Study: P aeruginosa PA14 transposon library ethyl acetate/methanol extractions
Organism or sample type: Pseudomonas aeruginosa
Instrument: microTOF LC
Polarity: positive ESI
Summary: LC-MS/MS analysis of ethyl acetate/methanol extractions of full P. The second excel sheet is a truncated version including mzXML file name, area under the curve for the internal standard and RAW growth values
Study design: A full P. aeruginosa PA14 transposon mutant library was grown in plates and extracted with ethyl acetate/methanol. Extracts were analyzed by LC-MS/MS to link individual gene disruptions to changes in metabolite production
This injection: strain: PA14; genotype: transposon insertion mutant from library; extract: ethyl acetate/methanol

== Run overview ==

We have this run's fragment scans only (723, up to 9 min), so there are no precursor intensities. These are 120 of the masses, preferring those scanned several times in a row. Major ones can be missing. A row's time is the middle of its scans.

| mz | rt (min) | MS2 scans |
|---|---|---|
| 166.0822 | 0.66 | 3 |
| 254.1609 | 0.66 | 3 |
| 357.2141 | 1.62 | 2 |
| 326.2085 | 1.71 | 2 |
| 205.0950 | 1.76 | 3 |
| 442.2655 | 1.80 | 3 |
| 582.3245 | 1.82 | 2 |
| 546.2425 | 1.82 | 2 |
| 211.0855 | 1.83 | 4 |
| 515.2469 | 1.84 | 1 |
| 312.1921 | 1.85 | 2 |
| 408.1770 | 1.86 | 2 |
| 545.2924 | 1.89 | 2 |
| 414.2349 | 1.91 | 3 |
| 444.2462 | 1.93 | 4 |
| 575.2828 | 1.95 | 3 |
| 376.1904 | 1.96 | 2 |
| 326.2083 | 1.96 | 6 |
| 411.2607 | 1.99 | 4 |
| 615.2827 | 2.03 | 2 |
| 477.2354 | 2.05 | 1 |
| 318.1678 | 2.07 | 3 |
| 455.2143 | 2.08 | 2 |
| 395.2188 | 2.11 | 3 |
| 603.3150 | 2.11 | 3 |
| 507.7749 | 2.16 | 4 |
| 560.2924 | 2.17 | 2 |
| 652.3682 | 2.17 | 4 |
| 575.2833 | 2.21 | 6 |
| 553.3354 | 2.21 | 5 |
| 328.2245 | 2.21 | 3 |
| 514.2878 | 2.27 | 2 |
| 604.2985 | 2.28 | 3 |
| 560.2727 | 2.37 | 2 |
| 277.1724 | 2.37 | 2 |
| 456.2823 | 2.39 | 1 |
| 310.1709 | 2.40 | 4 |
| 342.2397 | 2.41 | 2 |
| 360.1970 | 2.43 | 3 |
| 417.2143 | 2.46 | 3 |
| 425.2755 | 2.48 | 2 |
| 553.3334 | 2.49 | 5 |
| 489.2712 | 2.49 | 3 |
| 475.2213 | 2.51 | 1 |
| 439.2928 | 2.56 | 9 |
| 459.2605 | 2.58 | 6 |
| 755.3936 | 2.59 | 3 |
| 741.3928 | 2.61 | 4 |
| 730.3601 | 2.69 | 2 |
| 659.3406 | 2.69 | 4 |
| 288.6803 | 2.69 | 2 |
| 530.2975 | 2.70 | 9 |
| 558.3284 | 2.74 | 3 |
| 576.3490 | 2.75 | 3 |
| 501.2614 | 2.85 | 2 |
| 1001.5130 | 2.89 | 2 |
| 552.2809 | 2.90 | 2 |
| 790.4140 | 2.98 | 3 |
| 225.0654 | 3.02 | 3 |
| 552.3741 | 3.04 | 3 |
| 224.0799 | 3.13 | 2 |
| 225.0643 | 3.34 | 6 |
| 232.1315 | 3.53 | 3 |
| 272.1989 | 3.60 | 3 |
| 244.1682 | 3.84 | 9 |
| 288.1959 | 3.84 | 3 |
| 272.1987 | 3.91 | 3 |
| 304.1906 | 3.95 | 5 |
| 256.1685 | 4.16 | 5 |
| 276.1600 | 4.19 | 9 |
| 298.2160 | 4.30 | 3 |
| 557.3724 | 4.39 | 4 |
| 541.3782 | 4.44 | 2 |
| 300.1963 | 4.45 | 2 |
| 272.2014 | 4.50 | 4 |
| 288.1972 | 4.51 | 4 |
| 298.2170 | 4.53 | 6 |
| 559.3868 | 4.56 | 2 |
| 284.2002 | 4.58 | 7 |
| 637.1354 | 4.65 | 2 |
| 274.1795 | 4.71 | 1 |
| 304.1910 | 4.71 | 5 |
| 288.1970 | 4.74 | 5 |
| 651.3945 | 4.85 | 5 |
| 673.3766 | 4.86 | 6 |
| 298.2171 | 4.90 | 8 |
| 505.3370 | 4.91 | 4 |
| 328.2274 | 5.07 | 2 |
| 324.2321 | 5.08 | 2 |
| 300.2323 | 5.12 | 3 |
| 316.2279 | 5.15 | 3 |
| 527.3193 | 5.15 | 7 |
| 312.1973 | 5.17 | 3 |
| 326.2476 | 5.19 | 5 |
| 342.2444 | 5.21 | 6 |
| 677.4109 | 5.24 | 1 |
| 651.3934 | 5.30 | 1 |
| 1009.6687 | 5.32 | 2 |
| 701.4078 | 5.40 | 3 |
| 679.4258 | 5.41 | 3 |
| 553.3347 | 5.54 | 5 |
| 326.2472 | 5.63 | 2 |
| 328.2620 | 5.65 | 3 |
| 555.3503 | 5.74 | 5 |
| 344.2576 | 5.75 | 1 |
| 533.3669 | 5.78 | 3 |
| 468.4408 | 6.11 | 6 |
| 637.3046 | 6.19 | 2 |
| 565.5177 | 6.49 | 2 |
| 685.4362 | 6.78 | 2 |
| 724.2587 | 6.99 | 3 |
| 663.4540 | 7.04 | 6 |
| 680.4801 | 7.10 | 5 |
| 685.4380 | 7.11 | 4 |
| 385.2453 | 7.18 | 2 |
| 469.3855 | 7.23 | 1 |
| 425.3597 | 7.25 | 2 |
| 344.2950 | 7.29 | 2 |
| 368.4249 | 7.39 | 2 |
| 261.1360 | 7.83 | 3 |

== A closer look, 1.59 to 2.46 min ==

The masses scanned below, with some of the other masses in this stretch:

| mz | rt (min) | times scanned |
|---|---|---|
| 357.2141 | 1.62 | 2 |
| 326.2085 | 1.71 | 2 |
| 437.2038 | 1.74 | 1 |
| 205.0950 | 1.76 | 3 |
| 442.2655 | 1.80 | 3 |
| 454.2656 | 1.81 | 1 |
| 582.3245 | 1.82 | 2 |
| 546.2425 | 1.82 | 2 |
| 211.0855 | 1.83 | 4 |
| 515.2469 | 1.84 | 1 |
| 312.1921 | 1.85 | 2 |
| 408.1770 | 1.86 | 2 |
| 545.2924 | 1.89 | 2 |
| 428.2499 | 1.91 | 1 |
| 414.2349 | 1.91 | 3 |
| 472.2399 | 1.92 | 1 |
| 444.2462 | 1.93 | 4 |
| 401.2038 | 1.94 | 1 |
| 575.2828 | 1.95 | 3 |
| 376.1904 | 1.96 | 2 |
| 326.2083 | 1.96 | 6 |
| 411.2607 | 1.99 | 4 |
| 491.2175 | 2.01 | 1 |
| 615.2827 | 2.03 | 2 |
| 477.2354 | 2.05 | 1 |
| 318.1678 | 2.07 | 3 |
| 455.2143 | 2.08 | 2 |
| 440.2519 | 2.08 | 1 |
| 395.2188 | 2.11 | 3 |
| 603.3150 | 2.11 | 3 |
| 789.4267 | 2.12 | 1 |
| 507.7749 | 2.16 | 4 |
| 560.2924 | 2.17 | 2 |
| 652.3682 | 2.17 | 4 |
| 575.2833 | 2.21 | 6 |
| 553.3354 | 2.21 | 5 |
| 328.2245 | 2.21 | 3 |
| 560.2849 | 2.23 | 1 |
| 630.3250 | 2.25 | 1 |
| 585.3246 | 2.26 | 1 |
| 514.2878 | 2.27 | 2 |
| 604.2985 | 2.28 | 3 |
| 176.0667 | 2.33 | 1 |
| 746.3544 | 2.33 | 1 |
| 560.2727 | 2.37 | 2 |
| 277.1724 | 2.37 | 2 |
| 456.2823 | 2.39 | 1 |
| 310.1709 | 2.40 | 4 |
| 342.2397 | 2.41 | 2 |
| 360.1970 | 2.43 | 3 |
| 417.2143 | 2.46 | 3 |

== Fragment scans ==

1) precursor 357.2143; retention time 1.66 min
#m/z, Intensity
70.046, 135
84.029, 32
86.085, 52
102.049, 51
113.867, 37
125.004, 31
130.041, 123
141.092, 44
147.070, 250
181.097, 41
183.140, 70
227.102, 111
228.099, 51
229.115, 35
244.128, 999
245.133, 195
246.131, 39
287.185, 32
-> Likely formula C16H28N4O5 ([M+H]+, ion C16H29N4O5+). This scan alone may not settle the call. Estimated probability 0.90.
Structure candidates for C16H28N4O5 [M+H]+, most likely first: Ile-Pro-Gln, CCC(C)C(N)C(=O)N1CCCC1C(=O)NC(CCC(N)=O)C(=O)O: 10%; Leu-Pro-Gln, CC(C)CC(N)C(=O)N1CCCC1C(=O)NC(CCC(N)=O)C(=O)O: 7%; something else: 83%
Annotated peaks: 141.092: C8H13O2+; 181.097: C9H13N2O2+ (loss of C7H16N2O3); 227.102: C10H15N2O4+ (loss of C6H14N2O); 228.099: C9H14N3O4+ (loss of C7H15NO); 244.128: C10H18N3O4+ (loss of C6H11NO)

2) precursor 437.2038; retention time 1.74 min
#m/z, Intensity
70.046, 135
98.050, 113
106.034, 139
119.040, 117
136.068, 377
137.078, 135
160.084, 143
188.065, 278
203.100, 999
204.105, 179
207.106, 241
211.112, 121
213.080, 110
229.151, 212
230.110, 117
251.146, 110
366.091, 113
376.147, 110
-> Likely formula C20H28N4O7 ([M+H]+, ion C20H29N4O7+). This scan alone may not settle the call. Estimated probability 0.85.
Structure candidates for C20H28N4O7 [M+H]+, most likely first: CC(N)C(=O)NC(Cc1ccc(O)cc1)C(=O)N1CCCC1C(=O)NC(CO)C(=O)O (in silico): 17%; something else: 83%
Annotated peaks: 188.065: C6H10N3O4+; 203.100: C8H15N2O4+; 207.106: C6H15N4O4+; 211.112: C15H15O+; 213.080: C4H13N4O6+; 251.146: C11H23O6+ (loss of C9H6N4O); 376.147: C18H22N3O6+ (loss of C2H7NO)

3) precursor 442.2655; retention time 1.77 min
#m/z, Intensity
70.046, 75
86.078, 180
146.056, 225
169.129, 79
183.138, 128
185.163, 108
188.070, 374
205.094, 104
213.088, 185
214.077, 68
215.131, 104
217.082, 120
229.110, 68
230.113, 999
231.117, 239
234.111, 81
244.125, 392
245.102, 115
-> Likely formula C20H35N5O6 ([M+H]+, ion C20H36N5O6+). This scan alone may not settle the call. Estimated probability 0.75.
Structure candidates for C20H35N5O6 [M+H]+, most likely first: CCC(C)C(N)C(=O)NC(C(=O)N1CCCC1C(=O)NC(CC(N)=O)C(=O)O)C(C)C (in silico): 8%; CC(C)CC(N)C(=O)NC(C(=O)N1CCCC1C(=O)NC(CC(N)=O)C(=O)O)C(C)C (in silico): 4%; something else: 88%
Annotated peaks: 146.056: C4H8N3O3+; 183.138: C11H19O2+; 188.070: C11H10NO2+; 205.094: C6H13N4O4+; 213.088: C9H13N2O4+; 217.082: C8H13N2O5+; 229.110: C12H13N4O+; 230.113: C9H16N3O4+; 244.125: C5H18N5O6+ (loss of C15H18); 245.102: C11H17O6+ (loss of C9H19N5)

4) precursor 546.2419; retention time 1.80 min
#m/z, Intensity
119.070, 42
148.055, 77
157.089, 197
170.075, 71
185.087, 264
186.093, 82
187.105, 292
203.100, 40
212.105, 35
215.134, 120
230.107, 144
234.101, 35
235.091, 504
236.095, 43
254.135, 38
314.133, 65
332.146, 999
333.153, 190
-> Likely formula C22H35N5O11 ([M+H]+, ion C22H36N5O11+). This scan alone may not settle the call. Estimated probability 0.88.
Structure candidates for C22H35N5O11 [M+H]+, most likely first: CC(C)C(NC(=O)C(N)CC(=O)O)C(=O)N1CCCC1C(=O)NC(CO)C(=O)NC(CCC(=O)O)C(=O)O (in silico): 17%; something else: 83%
Annotated peaks: 119.070: C5H11O3+; 235.091: C8H15N2O6+

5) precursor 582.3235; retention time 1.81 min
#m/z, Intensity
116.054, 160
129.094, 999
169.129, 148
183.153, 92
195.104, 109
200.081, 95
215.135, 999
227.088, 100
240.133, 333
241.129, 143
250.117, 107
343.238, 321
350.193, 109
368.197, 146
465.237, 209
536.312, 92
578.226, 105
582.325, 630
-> Likely formula C26H43N7O8 ([M+H]+, ion C26H44N7O8+). This scan alone may not settle the call. Estimated probability 0.92.
Structure candidates for C26H43N7O8 [M+H]+, most likely first: CC(C)C(NC(=O)C1CCCN1C(=O)C(CCCCN)NC(=O)C(CCC(N)=O)NC(=O)C1CCC(=O)N1)C(=O)O (in silico): 15%; something else: 85%
Annotated peaks: 200.081: C11H10N3O+; 465.237: C22H33N4O7+ (loss of C4H11N3O); 582.325: C26H44N7O8+ (precursor)

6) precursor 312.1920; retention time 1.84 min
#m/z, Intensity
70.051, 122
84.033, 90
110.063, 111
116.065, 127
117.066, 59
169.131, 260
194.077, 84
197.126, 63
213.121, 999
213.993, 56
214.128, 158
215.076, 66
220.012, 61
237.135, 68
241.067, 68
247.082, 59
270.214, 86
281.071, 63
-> Likely Val-pro-pro, CC(C)C(N)C(=O)N1CCCC1C(=O)N1CCCC1C(=O)O or a close isomer (C15H25N3O4, [M+H]+). Estimated probability 0.83.
Annotated peaks: 197.126: C10H17N2O2+ (loss of C5H9NO2); 213.121: C10H17N2O3+ (loss of C5H9NO)

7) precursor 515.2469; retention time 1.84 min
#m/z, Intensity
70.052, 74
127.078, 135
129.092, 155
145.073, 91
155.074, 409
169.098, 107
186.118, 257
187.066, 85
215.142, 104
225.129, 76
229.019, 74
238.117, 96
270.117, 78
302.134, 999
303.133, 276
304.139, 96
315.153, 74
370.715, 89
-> Likely formula C21H34N6O9 ([M+H]+, ion C21H35N6O9+). This scan alone may not settle the call. Estimated probability 0.84.
Structure candidates for C21H34N6O9 [M+H]+, most likely first: CC(C)C(NC(=O)C(N)CC(N)=O)C(=O)N1CCCC1C(=O)NCC(=O)NC(CCC(=O)O)C(=O)O (in silico): 10%; something else: 90%
Annotated peaks: 129.092: C7H13O2+; 145.073: C4H9N4O2+; 169.098: C8H13N2O2+; 215.142: C15H19O+; 302.134: C12H20N3O6+

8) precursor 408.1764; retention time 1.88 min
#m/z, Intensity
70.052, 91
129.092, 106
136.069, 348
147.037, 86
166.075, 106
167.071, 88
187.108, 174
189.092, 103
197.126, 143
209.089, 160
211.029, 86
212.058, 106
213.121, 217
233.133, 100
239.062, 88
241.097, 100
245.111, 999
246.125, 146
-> [M+H]+ of C19H25N3O7; a weak lead is Tyr-Pro-Glu, NC(Cc1ccc(O)cc1)C(=O)N1CCCC1C(=O)NC(CCC(=O)O)C(=O)O or something close to it. This scan alone may not settle the call. Estimated probability 0.57.
Annotated peaks: 129.092: C7H13O2+; 167.071: C9H11O3+; 187.108: C8H15N2O3+; 189.092: C12H13O2+; 197.126: C10H17N2O2+; 213.121: C10H17N2O3+ (loss of C9H9NO4); 233.133: C18H17+; 241.097: C14H13N2O2+ (loss of C5H13NO5); 245.111: C10H17N2O5+ (loss of C9H9NO2); 246.125: C13H16N3O2+ (loss of C6H10O5)

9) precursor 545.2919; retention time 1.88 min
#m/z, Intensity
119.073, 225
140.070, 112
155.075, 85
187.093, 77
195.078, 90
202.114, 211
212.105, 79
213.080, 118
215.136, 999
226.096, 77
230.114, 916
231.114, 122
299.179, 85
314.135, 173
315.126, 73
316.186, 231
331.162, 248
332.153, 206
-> Likely formula C23H40N6O9 ([M+H]+, ion C23H41N6O9+). Estimated probability 0.93. Likely class: Carboxylic acids and derivatives. This scan alone may not settle the call.
Structure candidates for C23H40N6O9 [M+H]+, most likely first: CC(C)C(NC(=O)C1CCCN1C(=O)C(NC(=O)C(CCC(N)=O)NC(=O)C(N)C(C)O)C(C)O)C(=O)O (in silico): 19%; something else: 81%
Annotated peaks: 140.070: C7H10NO2+; 195.078: C9H11N2O3+; 230.114: C9H16N3O4+; 231.114: C13H15N2O2+; 314.135: C13H20N3O6+; 331.162: C13H23N4O6+

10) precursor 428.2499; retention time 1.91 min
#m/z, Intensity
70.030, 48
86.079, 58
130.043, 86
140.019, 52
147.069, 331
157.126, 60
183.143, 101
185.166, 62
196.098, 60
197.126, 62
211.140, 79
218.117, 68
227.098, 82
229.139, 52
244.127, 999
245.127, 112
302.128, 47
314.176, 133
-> Likely formula C19H33N5O6 ([M+H]+, ion C19H34N5O6+). This scan alone may not settle the call. Estimated probability 0.89.
Structure candidates for C19H33N5O6 [M+H]+, most likely first: CCC(C)C(NC(=O)C(C)N)C(=O)N1CCCC1C(=O)NC(CCC(N)=O)C(=O)O (in silico): 11%; CC(C)CC(NC(=O)C(C)N)C(=O)N1CCCC1C(=O)NC(CCC(N)=O)C(=O)O (in silico): 7%; something else: 82%
Annotated peaks: 70.030: C3H4NO+; 185.166: C10H21N2O+; 196.098: C10H14NO3+; 197.126: C5H17N4O4+; 211.140: C6H19N4O4+; 218.117: C13H16NO2+; 227.098: C5H15N4O6+; 245.127: C9H17N4O4+ (loss of C10H17NO2)

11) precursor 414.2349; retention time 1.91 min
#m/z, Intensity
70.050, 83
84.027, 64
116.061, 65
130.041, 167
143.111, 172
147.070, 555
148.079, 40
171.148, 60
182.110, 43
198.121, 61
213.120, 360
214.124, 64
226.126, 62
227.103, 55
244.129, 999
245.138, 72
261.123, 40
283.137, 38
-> Likely formula C18H31N5O6 ([M+H]+, ion C18H32N5O6+). This scan alone may not settle the call. Estimated probability 0.83.
Annotated peaks: 213.120: C5H17N4O5+; 227.103: C10H15N2O4+ (loss of C8H17N3O2); 244.129: C10H18N3O4+ (loss of C8H14N2O2); 245.138: C12H21O5+ (loss of C6H11N5O)

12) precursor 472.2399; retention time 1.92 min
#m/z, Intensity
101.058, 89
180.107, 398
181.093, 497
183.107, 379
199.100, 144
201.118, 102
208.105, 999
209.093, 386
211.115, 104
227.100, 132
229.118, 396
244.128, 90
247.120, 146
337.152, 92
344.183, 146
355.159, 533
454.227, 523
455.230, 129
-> Likely formula C20H33N5O8 ([M+H]+, ion C20H34N5O8+). This scan alone may not settle the call. Estimated probability 0.83.
Annotated peaks: 181.093: C4H13N4O4+; 183.107: C4H15N4O4+; 209.093: C10H13N2O3+; 227.100: C5H15N4O6+; 229.118: C10H17N2O4+; 337.152: C15H21N4O5+ (loss of C5H13NO3); 344.183: C15H26N3O6+ (loss of C5H8N2O2); 355.159: C15H23N4O6+ (loss of C5H11NO2); 454.227: C20H32N5O7+ (loss of H2O)

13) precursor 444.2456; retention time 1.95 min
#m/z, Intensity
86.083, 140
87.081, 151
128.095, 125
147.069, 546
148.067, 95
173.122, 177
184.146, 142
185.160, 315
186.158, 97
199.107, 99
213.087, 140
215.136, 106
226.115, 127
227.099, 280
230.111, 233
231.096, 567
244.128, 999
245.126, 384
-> Likely formula C19H33N5O7 ([M+H]+, ion C19H34N5O7+). This scan alone may not settle the call. Estimated probability 0.82.
Structure candidates for C19H33N5O7 [M+H]+, most likely first: CC(C)C(NC(=O)C1CCCN1C(=O)C(NC(=O)C(N)CCC(N)=O)C(C)O)C(=O)O (in silico): 11%; something else: 89%
Annotated peaks: 87.081: C5H11O+; 186.158: C9H20N3O+; 199.107: C9H15N2O3+; 213.087: C9H13N2O4+; 226.115: C5H16N5O5+; 227.099: C5H15N4O6+; 245.126: C9H17N4O4+ (loss of C10H17NO3)

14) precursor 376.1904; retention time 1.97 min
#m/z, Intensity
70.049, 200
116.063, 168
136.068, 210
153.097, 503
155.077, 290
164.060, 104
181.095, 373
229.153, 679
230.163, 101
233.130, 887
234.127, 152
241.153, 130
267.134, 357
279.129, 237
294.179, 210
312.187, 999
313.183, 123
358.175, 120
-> Best ion formula, uncertain: C19H26N3O5+. This scan alone may not settle the call. Estimated probability 0.61.
Structure candidates for C19H25N3O5 [M+H]+, most likely first: Pro-Tyr-Pro, O=C(NC(Cc1ccc(O)cc1)C(=O)N1CCCC1C(=O)O)C1CCCN1: 21%; something else: 79%
Annotated peaks: 229.153: C11H21N2O3+ (loss of C8H5NO2); 234.127: C17H16N+; 241.153: C12H21N2O3+ (loss of C7H5NO2); 267.134: C13H19N2O4+ (loss of C6H7NO); 294.179: C15H24N3O3+ (loss of C4H2O2); 358.175: C19H24N3O4+ (loss of H2O)

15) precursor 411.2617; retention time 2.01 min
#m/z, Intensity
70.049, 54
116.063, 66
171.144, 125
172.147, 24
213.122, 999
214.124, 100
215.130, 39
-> Likely CC(C)C(N)C(=O)NC(C(=O)N1CCCC1C(=O)N1CCCC1C(=O)O)C(C)C or a close isomer (C20H34N4O5, [M+H]+). Estimated probability 0.76. Likely class: Polypeptides.

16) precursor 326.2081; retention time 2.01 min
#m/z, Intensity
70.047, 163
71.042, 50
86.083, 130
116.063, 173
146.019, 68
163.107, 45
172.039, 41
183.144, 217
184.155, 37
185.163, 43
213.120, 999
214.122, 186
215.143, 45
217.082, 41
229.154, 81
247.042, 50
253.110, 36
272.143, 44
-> Best ion formula, uncertain: C16H28N3O4+. This scan alone may not settle the call. Some main peaks are unassigned, so the spectrum may be mixed.

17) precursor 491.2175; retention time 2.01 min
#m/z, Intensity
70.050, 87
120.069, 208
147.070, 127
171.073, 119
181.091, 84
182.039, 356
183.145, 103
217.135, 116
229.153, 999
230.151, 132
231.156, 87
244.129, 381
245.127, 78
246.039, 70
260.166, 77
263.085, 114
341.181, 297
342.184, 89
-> Likely formula C20H34N4O8S ([M+H]+, ion C20H35N4O8S+). Estimated probability 0.88. Likely class: Polypeptides. This scan alone may not settle the call.
Annotated peaks: 147.070: C4H11N4S+; 181.091: C7H17O3S+; 229.153: C11H21N2O3+; 244.129: C10H18N3O4+

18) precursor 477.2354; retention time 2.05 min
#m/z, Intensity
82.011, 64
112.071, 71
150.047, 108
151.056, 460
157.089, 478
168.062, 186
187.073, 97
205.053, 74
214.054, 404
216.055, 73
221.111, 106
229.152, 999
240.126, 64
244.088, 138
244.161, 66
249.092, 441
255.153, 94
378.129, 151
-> Likely formula C20H36N4O7S ([M+H]+, ion C20H37N4O7S+). This scan alone may not settle the call. Estimated probability 0.75.
Annotated peaks: 168.062: C3H10N3O5+; 187.073: C7H11N2O4+; 214.054: C9H12NO3S+; 229.152: C11H21N2O3+; 378.129: C14H24N3O7S+ (loss of C6H13N)

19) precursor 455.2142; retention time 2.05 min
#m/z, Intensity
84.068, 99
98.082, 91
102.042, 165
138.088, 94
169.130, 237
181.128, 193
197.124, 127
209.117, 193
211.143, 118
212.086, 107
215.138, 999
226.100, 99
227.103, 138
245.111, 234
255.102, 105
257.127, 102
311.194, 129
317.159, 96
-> Likely formula C20H30N4O8 ([M+H]+, ion C20H31N4O8+). Estimated probability 0.88. Likely class: Polypeptides. This scan alone may not settle the call.
Structure candidates for C20H30N4O8 [M+H]+, most likely first: CC(C)C(NC(=O)C1CCCN1C(=O)C(CCC(=O)O)NC(=O)C1CCC(=O)N1)C(=O)O (in silico): 18%; something else: 82%
Annotated peaks: 138.088: C3H12N3O3+; 181.128: C5H17N4O3+; 197.124: C5H17N4O4+; 209.117: C12H17O3+; 211.143: C11H19N2O2+; 212.086: C5H14N3O6+; 215.138: C10H19N2O3+; 226.100: C13H12N3O+; 227.103: C10H15N2O4+

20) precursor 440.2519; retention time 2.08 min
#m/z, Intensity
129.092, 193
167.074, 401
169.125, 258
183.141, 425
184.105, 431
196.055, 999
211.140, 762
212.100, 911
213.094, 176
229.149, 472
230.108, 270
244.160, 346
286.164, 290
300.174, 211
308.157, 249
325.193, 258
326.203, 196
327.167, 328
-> Likely formula C20H33N5O6 ([M+H]+, ion C20H34N5O6+). This scan alone may not settle the call. Estimated probability 0.91.
Structure candidates for C20H33N5O6 [M+H]+, most likely first: CCC(C)C(N)C(=O)N1CCCC1C(=O)NC(CC(N)=O)C(=O)N1CCCC1C(=O)O (in silico): 6%; CC(C)CC(N)C(=O)N1CCCC1C(=O)NC(CC(N)=O)C(=O)N1CCCC1C(=O)O (in silico): 5%; something else: 89%
Annotated peaks: 129.092: C7H13O2+; 196.055: C4H10N3O6+; 211.140: C6H19N4O4+; 286.164: C14H24NO5+ (loss of C6H10N4O); 308.157: C10H22N5O6+ (loss of C10H12); 326.203: C11H28N5O6+ (loss of C9H6)

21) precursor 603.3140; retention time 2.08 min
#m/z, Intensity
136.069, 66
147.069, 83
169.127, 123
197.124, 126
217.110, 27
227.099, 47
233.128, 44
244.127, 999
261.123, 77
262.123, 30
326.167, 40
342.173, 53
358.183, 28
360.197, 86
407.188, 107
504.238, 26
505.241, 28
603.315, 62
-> Likely formula C29H42N6O8 ([M+H]+, ion C29H43N6O8+). Estimated probability 0.75.
Structure candidates for C29H42N6O8 [M+H]+, most likely first: CC(C)C(N)C(=O)N1CCCC1C(=O)NC(Cc1ccc(O)cc1)C(=O)N1CCCC1C(=O)NC(CCC(N)=O)C(=O)O: 38%; something else: 62%
Annotated peaks: 197.124: C5H17N4O4+; 227.099: C5H15N4O6+; 233.128: C13H17N2O2+; 261.123: C14H17N2O3+; 603.315: C29H43N6O8+ (precursor)

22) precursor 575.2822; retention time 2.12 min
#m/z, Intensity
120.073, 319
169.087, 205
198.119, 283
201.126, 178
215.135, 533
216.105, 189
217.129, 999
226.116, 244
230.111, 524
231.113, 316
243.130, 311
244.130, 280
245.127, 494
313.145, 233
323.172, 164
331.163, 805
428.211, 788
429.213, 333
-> Best ion formula, uncertain: C27H39N6O8+. This scan alone may not settle the call. Estimated probability 0.65.
Structure candidates for C27H38N6O8 [M+H]+, most likely first: NC(=O)CCC(NC(=O)C1CCCN1C(=O)C1CCCN1C(=O)C(N)Cc1ccccc1)C(=O)NC(CO)C(=O)O: 21%; something else: 79%
Annotated peaks: 169.087: C9H13O3+; 217.129: C8H17N4O3+; 226.116: C5H16N5O5+; 231.113: C13H15N2O2+; 243.130: C6H19N4O6+; 244.130: C10H18N3O4+

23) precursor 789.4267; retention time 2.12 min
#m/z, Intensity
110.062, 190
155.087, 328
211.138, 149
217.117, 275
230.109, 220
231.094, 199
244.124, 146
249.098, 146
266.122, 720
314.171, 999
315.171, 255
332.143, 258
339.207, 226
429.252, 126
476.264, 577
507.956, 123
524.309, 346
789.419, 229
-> Likely formula C36H56N10O10 ([M+H]+, ion C36H57N10O10+). This scan alone may not settle the call. Estimated probability 0.73.

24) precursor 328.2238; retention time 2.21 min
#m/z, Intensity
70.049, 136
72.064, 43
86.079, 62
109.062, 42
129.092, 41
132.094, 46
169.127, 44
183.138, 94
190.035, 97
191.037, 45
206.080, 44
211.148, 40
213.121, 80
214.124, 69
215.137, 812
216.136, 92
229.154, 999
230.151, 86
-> Likely formula C16H29N3O4 ([M+H]+, ion C16H30N3O4+). This scan alone may not settle the call. Estimated probability 0.71.
Structure candidates for C16H29N3O4 [M+H]+, most likely first: Ile-Pro-Val, CCC(C)C(N)C(=O)N1CCCC1C(=O)NC(C(=O)O)C(C)C: 17%; CCC(C)C(NC(=O)C1CCCN1C(=O)C(N)C(C)C)C(=O)O: 8%; Diprotin B, CC(C)CC(NC(=O)C1CCCN1C(=O)C(N)C(C)C)C(=O)O: 4%; Leu-Pro-Val, CC(C)CC(N)C(=O)N1CCCC1C(=O)NC(C(=O)O)C(C)C: 3%; something else: 68%
Annotated peaks: 109.062: C2H9N2O3+; 129.092: C7H13O2+ (loss of C9H17N3O2); 183.138: C11H19O2+ (loss of C5H11N3O2); 213.121: C10H17N2O3+ (loss of C6H13NO); 214.124: C14H16NO+; 215.137: C10H19N2O3+ (loss of C6H11NO); 229.154: C11H21N2O3+ (loss of C5H9NO)

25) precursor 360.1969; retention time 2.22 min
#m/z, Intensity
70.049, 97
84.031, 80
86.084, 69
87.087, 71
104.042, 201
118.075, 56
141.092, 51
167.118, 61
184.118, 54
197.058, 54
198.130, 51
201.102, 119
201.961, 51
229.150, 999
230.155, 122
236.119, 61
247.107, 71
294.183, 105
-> Best ion formula, uncertain: C16H30N3O4S+. This scan alone may not settle the call. Estimated probability 0.70.
Structure candidates for C16H29N3O4S [M+H]+, most likely first: Met-Pro-Ile, CCC(C)C(NC(=O)C1CCCN1C(=O)C(N)CCSC)C(=O)O: 14%; CSCCC(N)C(=O)N1CCC(C(=O)NC(C(=O)O)C(C)C)CC1: 9%; Met-Pro-Leu, CSCCC(N)C(=O)N1CCCC1C(=O)NC(CC(C)C)C(=O)O: 7%; something else: 70%
Annotated peaks: 141.092: C8H13O2+; 167.118: C9H15N2O+ (loss of C7H15NO3S); 184.118: C10H18NS+ (loss of C6H12N2O4)

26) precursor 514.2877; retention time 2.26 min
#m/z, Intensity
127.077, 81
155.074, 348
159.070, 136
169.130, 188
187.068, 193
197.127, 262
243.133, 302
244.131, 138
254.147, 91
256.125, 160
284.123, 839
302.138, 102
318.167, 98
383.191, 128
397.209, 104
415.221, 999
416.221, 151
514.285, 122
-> Likely formula C23H39N5O8 ([M+H]+, ion C23H40N5O8+). This scan alone may not settle the call. Estimated probability 0.87.
Annotated peaks: 197.127: C10H17N2O2+; 256.125: C6H18N5O6+; 383.191: C17H27N4O6+ (loss of C6H13NO2); 397.209: C18H29N4O6+ (loss of C5H11NO2); 415.221: C18H31N4O7+ (loss of C5H9NO); 416.221: C22H30N3O5+; 514.285: C23H40N5O8+ (precursor)

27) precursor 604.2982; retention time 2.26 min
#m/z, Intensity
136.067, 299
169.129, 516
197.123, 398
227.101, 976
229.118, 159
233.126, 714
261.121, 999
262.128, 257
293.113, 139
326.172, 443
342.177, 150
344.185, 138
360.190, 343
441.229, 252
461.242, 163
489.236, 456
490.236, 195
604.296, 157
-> Likely beta-casochemotide-1, CC(C)C(NC(=O)C1CCCN1C(=O)C(N)Cc1ccc(O)cc1)C(=O)NC(CCC(=O)O)C(=O)N1CCCC1C(=O)O or a close isomer (C29H41N5O9, [M+H]+). Estimated probability 0.71.
Annotated peaks: 197.123: C5H17N4O4+; 227.101: C10H15N2O4+; 229.118: C10H17N2O4+; 489.236: C24H33N4O7+ (loss of C5H9NO2); 490.236: C28H32N3O5+; 604.296: C29H42N5O9+ (precursor)

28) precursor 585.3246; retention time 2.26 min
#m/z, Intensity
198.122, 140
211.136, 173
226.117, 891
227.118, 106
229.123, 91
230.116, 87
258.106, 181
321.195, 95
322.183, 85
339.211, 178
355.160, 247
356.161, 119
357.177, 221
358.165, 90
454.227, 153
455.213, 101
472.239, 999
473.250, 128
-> Likely formula C26H44N6O9 ([M+H]+, ion C26H45N6O9+). This scan alone may not settle the call. Estimated probability 0.72.
Annotated peaks: 226.117: C10H16N3O3+; 322.183: C14H28NO7+; 454.227: C20H32N5O7+ (loss of C6H13NO2)

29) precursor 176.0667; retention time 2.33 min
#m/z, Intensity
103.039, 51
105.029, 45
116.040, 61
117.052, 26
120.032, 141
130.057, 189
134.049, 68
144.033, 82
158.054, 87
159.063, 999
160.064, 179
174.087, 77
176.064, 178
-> Best ion formula, uncertain: C5H10N3O4+. Estimated probability 0.65.
Annotated peaks: 103.039: C4H7O3+ (loss of CH3N3O); 105.029: C2H5N2O3+ (loss of C3H5NO)

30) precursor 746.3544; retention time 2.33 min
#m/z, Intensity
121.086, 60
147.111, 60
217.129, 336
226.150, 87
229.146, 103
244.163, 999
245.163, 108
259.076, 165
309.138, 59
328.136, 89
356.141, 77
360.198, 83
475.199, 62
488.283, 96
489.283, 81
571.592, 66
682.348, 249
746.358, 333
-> Best ion formula, uncertain: C35H52N7O9S+. This scan alone may not settle the call. Estimated probability 0.73.
Structure candidates for C35H51N7O9S [M+H]+, most likely first: CS(=O)CCC(NC(=O)C1CCC(=O)N1)C(=O)N1CCCC1C(=O)NC(Cc1ccccc1)C(=O)N1CCCC1C(=O)NC(CCCCN)C(=O)O (in silico): 12%; something else: 88%
Annotated peaks: 121.086: C5H13O3+; 217.129: C8H17N4O3+; 226.150: C6H20N5O4+; 244.163: C11H22N3O3+; 746.358: C35H52N7O9S+ (precursor)

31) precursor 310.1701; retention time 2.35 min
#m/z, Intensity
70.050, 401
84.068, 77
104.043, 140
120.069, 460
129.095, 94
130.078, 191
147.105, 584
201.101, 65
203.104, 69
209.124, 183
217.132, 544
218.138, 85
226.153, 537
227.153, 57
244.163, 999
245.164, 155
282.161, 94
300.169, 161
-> Best ion formula, uncertain: C19H21FN3+. This scan alone may not settle the call.

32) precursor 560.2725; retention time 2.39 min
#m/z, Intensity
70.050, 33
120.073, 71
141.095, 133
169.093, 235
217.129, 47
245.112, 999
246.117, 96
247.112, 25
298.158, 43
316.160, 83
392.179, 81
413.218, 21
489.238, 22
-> Likely CC(N)C(=O)N1CCCC1C(=O)NC(Cc1ccccc1)C(=O)N1CCCC1C(=O)NC(CCC(=O)O)C(=O)O or a close isomer (C27H37N5O8, [M+H]+). This scan alone may not settle the call. Estimated probability 0.70.
Annotated peaks: 217.129: C8H17N4O3+; 245.112: C10H17N2O5+; 316.160: C12H22N5O5+

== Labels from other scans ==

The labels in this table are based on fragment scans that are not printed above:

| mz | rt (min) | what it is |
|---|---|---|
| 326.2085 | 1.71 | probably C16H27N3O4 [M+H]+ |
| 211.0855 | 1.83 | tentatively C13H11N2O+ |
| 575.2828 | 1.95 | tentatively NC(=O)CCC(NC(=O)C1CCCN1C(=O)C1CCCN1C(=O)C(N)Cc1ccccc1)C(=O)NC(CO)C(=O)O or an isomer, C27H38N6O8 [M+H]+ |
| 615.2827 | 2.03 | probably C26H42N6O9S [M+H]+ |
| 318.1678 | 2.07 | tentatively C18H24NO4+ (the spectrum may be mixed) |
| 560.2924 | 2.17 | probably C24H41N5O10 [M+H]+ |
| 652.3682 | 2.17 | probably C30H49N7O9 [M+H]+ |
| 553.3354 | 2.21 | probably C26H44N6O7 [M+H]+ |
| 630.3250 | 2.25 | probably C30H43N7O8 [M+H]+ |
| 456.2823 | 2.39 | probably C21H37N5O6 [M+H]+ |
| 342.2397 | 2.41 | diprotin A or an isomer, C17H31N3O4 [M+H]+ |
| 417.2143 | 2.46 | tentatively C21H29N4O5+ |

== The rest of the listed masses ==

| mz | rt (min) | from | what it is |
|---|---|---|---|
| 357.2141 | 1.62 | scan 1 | probably C16H28N4O5 [M+H]+ |
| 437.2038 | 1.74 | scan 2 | probably C20H28N4O7 [M+H]+ |
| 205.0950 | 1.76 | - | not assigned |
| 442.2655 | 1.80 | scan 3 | probably C20H35N5O6 [M+H]+ |
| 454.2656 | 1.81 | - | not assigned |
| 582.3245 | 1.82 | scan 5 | probably C26H43N7O8 [M+H]+ |
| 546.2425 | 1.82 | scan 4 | probably C22H35N5O11 [M+H]+ |
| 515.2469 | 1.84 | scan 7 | probably C21H34N6O9 [M+H]+ |
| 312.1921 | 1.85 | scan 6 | likely Val-pro-pro or an isomer, C15H25N3O4 [M+H]+ |
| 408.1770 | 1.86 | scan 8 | tentatively Tyr-Pro-Glu or an isomer, C19H25N3O7 [M+H]+ |
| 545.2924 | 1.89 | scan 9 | probably C23H40N6O9 [M+H]+ |
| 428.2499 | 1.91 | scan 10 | probably C19H33N5O6 [M+H]+ |
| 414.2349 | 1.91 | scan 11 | probably C18H31N5O6 [M+H]+ |
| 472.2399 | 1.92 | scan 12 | probably C20H33N5O8 [M+H]+ |
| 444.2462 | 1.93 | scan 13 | probably C19H33N5O7 [M+H]+ |
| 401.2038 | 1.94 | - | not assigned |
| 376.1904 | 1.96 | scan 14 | tentatively C19H26N3O5+ |
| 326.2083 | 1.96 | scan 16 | tentatively C16H28N3O4+ (the spectrum may be mixed) |
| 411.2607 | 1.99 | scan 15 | likely CC(C)C(N)C(=O)NC(C(=O)N1CCCC1C(=O)N1CCCC1C(=O)O)C(C)C or an isomer, C20H34N4O5 [M+H]+ |
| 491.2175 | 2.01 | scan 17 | probably C20H34N4O8S [M+H]+ |
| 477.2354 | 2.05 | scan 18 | probably C20H36N4O7S [M+H]+ |
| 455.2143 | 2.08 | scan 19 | probably C20H30N4O8 [M+H]+ |
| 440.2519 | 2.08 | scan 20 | probably C20H33N5O6 [M+H]+ |
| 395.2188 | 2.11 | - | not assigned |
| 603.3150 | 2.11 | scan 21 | probably C29H42N6O8 [M+H]+ |
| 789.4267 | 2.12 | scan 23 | probably C36H56N10O10 [M+H]+ |
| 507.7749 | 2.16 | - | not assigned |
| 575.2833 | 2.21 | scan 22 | tentatively C27H39N6O8+ |
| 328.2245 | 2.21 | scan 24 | probably C16H29N3O4 [M+H]+ |
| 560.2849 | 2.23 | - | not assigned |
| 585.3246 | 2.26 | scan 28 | probably C26H44N6O9 [M+H]+ |
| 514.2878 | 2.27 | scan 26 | probably C23H39N5O8 [M+H]+ |
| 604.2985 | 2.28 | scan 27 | likely beta-casochemotide-1 or an isomer, C29H41N5O9 [M+H]+ |
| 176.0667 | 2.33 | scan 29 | tentatively C5H10N3O4+ |
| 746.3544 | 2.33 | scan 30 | tentatively C35H52N7O9S+ |
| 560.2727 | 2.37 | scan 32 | likely CC(N)C(=O)N1CCCC1C(=O)NC(Cc1ccccc1)C(=O)N1CCCC1C(=O)NC(CCC(=O)O)C(=O)O or an isomer, C27H37N5O8 [M+H]+ |
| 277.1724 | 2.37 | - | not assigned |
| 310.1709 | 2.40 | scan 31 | tentatively C19H21FN3+ |
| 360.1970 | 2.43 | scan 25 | tentatively C16H30N3O4S+ |